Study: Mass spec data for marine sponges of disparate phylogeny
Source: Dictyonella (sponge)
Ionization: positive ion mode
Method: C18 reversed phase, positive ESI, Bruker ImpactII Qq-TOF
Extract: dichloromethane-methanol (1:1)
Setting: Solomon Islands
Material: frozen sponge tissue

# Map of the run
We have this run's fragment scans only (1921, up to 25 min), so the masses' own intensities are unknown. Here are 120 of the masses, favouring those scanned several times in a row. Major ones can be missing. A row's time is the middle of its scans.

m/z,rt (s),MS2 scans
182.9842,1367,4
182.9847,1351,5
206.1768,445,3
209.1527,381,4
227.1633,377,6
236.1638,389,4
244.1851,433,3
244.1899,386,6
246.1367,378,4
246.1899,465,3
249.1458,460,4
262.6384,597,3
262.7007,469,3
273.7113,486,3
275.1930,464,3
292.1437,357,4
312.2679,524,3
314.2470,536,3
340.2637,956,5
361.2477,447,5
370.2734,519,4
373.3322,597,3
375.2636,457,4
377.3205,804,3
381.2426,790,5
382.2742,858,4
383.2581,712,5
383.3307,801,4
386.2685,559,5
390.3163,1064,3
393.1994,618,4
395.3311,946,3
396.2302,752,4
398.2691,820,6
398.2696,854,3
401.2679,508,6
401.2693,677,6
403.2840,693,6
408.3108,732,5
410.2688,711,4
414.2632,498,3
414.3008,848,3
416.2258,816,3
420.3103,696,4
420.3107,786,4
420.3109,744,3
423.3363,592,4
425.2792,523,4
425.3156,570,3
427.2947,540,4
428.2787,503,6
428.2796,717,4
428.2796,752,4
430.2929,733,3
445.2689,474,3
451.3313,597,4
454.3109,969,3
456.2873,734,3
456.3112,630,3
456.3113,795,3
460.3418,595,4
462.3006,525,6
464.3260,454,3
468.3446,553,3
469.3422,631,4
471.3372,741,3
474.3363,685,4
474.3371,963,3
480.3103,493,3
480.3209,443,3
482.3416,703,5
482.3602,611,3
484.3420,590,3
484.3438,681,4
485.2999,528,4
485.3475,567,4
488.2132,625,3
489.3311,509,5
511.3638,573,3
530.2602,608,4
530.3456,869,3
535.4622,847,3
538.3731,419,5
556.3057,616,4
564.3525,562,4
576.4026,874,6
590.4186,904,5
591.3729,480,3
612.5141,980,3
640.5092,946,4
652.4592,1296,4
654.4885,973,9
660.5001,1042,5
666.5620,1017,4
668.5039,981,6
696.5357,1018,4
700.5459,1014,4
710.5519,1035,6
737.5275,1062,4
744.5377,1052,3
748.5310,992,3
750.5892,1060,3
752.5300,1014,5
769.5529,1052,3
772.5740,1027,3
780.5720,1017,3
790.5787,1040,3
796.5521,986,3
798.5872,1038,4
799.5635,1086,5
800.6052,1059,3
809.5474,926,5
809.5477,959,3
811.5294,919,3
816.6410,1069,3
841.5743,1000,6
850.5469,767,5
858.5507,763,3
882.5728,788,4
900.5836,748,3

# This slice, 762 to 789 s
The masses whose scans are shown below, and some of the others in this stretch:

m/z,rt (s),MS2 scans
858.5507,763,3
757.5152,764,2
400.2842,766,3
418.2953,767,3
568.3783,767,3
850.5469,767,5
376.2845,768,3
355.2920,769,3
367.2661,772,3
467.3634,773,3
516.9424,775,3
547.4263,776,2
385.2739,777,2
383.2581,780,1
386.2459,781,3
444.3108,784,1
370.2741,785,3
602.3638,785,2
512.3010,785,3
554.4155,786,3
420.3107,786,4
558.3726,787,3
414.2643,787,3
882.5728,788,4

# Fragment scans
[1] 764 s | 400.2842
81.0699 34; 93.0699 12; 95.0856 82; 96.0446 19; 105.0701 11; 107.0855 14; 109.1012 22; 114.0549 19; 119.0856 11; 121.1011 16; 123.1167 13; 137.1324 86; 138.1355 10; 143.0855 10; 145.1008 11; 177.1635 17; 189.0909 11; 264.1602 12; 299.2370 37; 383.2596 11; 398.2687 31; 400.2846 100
Ion formula probably C25H38NO3+. (p = 0.87)

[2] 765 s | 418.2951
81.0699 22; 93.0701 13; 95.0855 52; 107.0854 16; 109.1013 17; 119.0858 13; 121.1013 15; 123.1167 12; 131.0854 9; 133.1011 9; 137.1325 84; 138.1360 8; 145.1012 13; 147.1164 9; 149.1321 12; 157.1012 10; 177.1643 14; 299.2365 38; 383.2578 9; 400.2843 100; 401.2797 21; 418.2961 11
Composition C25H40NO4+; not identified further. (p = 0.99)

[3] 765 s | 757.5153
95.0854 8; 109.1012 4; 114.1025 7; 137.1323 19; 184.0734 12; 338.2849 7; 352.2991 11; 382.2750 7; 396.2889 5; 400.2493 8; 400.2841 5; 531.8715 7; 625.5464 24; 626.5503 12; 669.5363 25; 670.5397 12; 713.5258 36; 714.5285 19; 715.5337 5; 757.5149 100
Losses from the precursor: CO2 to 713.5258. By mass alone: 109.1012 C8H13+, 95.0854 C7H11+.

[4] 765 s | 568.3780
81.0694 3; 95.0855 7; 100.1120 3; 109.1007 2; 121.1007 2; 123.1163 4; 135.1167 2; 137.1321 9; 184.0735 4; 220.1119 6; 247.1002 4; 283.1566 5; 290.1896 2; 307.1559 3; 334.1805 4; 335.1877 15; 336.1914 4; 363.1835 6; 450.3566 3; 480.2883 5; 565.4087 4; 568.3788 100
By mass alone: 135.1167 C10H15+, 100.1120 C6H14N+, 95.0855 C7H11+.

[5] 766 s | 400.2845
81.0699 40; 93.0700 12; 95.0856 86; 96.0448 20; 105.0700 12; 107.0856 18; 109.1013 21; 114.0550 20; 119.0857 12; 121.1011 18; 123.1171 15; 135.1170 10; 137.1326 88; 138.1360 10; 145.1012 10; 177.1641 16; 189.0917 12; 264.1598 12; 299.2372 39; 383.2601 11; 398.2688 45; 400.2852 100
Ion formula probably C25H38NO3+. (p = 0.87)

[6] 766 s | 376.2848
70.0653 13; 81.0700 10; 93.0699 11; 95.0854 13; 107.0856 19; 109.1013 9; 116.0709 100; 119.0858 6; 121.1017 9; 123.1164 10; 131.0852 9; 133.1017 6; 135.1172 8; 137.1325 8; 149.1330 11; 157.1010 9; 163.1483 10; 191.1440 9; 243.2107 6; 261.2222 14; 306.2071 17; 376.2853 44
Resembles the [M+H]+ spectrum of FA 18:3 amide of norvaline (m/z 378.3003); the precursor differs by -H2. So [M+H]+ of C23H37NO3. The link is tentative.

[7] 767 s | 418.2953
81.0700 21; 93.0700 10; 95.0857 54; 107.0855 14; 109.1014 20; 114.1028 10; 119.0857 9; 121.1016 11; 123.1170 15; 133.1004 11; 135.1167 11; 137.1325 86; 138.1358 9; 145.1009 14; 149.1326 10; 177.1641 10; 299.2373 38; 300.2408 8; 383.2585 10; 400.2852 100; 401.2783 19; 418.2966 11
Composition C25H40NO4+; not identified further. (p = 0.99)

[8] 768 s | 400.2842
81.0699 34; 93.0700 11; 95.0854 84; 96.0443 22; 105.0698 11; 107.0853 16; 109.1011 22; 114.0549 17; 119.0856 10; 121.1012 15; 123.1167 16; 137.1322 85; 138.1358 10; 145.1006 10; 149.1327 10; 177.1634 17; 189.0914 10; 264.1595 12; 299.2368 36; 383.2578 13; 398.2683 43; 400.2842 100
Ion formula probably C25H38NO3+. (p = 0.87)

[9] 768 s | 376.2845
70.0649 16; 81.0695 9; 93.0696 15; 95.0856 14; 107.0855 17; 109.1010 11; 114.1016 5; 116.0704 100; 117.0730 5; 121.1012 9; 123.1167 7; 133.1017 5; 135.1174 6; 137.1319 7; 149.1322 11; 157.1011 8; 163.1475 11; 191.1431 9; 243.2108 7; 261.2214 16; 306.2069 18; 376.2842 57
Level 3: related to FA 18:3 amide of leucine, with -CH4 (-16.0313 Da). That gives C23H37NO3 ([M+H]+). The link is tentative.

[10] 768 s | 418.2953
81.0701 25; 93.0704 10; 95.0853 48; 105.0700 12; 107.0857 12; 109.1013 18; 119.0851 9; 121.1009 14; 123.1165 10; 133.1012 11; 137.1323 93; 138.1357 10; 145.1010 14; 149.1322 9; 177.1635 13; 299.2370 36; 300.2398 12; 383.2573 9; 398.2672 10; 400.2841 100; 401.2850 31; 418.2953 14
Composition C25H40NO4+; not identified further. (p = 0.99)

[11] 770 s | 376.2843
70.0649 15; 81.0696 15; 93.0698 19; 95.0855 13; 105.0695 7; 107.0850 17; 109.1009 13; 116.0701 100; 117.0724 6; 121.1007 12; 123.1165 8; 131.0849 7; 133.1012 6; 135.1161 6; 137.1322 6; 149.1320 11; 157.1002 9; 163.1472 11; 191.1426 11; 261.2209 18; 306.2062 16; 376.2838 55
Composition C23H38NO3+; not identified further. (p = 1.00)

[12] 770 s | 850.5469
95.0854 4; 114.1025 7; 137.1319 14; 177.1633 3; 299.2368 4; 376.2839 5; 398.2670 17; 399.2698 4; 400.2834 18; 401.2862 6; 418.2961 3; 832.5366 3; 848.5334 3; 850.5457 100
Losses from the precursor: H2O to 832.5366. By mass alone: 95.0854 C7H11+.

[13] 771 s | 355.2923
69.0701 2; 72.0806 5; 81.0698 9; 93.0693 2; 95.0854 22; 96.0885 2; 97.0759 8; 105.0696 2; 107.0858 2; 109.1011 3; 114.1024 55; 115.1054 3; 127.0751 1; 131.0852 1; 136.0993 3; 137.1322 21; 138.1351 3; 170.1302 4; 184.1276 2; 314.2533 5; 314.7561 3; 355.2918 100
By mass alone: 109.1011 C8H13+, 97.0759 C5H9N2+, 95.0854 C7H11+, 81.0698 C6H9+, 72.0806 C4H10N+.

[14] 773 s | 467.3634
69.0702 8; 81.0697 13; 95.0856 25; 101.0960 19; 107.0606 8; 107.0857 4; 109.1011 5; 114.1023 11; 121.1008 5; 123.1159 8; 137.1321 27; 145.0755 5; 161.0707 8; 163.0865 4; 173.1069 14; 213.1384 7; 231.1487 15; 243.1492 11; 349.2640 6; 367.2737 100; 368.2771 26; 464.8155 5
By mass alone: 109.1011 C8H13+, 95.0856 C7H11+, 81.0697 C6H9+, 69.0702 C5H9+. Candidate ion formulas, none certain: C30H47N2O2+ 0.32.

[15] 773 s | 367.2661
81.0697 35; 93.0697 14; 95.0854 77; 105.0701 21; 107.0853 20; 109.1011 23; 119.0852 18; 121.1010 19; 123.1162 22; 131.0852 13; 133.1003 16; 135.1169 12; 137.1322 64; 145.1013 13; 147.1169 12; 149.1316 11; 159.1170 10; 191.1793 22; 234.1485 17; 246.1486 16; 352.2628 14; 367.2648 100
By mass alone: 109.1011 C8H13+, 107.0853 C8H11+, 105.0701 C8H9+, 95.0854 C7H11+, 81.0697 C6H9+.

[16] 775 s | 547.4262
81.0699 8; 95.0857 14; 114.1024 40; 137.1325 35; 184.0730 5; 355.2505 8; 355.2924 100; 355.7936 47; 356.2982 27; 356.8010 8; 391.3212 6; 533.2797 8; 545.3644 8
By mass alone: 95.0857 C7H11+, 81.0699 C6H9+.

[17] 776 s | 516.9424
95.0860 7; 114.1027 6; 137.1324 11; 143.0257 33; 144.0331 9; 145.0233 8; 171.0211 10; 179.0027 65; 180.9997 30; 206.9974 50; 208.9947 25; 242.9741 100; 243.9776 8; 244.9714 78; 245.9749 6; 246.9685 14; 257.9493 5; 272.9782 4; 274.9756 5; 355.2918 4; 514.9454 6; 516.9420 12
By mass alone: 95.0860 C7H11+.

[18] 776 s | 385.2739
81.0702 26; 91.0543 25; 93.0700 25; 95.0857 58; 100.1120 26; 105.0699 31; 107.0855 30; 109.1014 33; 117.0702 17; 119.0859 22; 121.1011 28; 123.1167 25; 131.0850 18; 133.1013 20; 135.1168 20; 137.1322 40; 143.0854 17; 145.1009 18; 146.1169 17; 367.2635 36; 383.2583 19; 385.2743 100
Composition C25H37O3+; not identified further. (p = 1.00)

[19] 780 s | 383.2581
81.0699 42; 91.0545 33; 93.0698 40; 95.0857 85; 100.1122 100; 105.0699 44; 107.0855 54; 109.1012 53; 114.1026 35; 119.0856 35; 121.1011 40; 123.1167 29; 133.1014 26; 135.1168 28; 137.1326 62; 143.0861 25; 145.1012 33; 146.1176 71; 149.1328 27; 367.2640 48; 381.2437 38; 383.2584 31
By mass alone: 109.1012 C8H13+, 107.0855 C8H11+, 105.0699 C8H9+, 100.1122 C6H14N+, 95.0857 C7H11+.

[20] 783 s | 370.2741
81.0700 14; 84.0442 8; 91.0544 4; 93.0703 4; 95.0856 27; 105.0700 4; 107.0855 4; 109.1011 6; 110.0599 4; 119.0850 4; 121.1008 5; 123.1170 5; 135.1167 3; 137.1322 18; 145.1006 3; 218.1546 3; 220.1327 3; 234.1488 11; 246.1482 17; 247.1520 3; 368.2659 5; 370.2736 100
Composition C24H36NO2+; not identified further. (p = 1.00)

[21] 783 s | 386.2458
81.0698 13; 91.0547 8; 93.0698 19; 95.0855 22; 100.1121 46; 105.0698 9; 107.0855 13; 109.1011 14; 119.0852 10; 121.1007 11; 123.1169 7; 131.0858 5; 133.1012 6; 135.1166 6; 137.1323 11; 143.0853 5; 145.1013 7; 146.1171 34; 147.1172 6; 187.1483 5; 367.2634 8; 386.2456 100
By mass alone: 109.1011 C8H13+, 107.0855 C8H11+, 100.1121 C6H14N+, 95.0855 C7H11+, 93.0698 C7H9+. Candidate ion formulas, none certain: C20H37NO4P+ 0.10.

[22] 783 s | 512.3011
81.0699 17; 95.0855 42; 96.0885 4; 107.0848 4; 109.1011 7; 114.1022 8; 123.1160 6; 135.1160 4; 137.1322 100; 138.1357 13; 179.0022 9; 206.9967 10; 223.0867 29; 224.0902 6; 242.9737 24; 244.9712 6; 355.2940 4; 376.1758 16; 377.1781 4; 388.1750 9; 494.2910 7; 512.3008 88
By mass alone: 109.1011 C8H13+, 95.0855 C7H11+, 81.0699 C6H9+.

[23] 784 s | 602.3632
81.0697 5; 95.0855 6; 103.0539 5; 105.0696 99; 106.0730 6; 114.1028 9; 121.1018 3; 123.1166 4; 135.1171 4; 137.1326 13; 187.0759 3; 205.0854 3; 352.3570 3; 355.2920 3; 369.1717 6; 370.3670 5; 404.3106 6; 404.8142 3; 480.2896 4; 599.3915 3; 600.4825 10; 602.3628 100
By mass alone: 105.0696 C8H9+, 103.0539 C8H7+, 95.0855 C7H11+, 81.0697 C6H9+.

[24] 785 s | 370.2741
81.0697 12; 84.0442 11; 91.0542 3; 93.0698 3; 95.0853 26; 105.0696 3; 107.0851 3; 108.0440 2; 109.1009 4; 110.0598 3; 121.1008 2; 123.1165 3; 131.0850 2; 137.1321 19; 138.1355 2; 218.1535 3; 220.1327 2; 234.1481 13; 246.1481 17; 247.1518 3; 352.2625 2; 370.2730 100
Composition C24H36NO2+; not identified further. (p = 1.00)

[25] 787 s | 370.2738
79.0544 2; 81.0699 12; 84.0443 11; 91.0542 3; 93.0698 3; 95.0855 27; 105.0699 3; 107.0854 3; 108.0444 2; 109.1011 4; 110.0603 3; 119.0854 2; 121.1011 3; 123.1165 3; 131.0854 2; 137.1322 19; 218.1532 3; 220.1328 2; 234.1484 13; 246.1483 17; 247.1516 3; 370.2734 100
Composition C24H36NO2+; not identified further. (p = 1.00)

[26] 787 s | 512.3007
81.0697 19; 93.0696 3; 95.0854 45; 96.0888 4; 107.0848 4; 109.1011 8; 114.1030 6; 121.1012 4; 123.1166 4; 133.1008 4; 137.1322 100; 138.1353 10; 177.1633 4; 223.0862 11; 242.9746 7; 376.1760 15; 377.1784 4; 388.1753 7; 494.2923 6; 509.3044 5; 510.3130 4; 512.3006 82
By mass alone: 109.1011 C8H13+, 95.0854 C7H11+, 81.0697 C6H9+.

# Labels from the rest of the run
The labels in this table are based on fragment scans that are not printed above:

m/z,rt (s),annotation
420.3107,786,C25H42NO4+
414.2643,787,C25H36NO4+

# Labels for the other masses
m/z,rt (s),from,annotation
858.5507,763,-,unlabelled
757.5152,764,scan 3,unlabelled
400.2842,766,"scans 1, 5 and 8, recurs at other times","tentatively C25H38NO3+ (perhaps background, or a peak's tail)"
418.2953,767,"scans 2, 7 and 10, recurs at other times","C25H40NO4+ (perhaps background, or a peak's tail)"
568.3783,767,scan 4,unlabelled
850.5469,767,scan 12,unlabelled
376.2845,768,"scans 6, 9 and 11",probably C23H37NO3 [M+H]+
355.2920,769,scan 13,unlabelled
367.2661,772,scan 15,unlabelled
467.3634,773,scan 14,unlabelled
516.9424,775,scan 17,unlabelled
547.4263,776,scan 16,unlabelled
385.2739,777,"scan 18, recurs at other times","C25H37O3+ (perhaps background, or a peak's tail)"
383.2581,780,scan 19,unlabelled
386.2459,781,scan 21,unlabelled
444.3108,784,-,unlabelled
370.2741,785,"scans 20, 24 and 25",C24H36NO2+
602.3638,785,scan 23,unlabelled
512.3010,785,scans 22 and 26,unlabelled
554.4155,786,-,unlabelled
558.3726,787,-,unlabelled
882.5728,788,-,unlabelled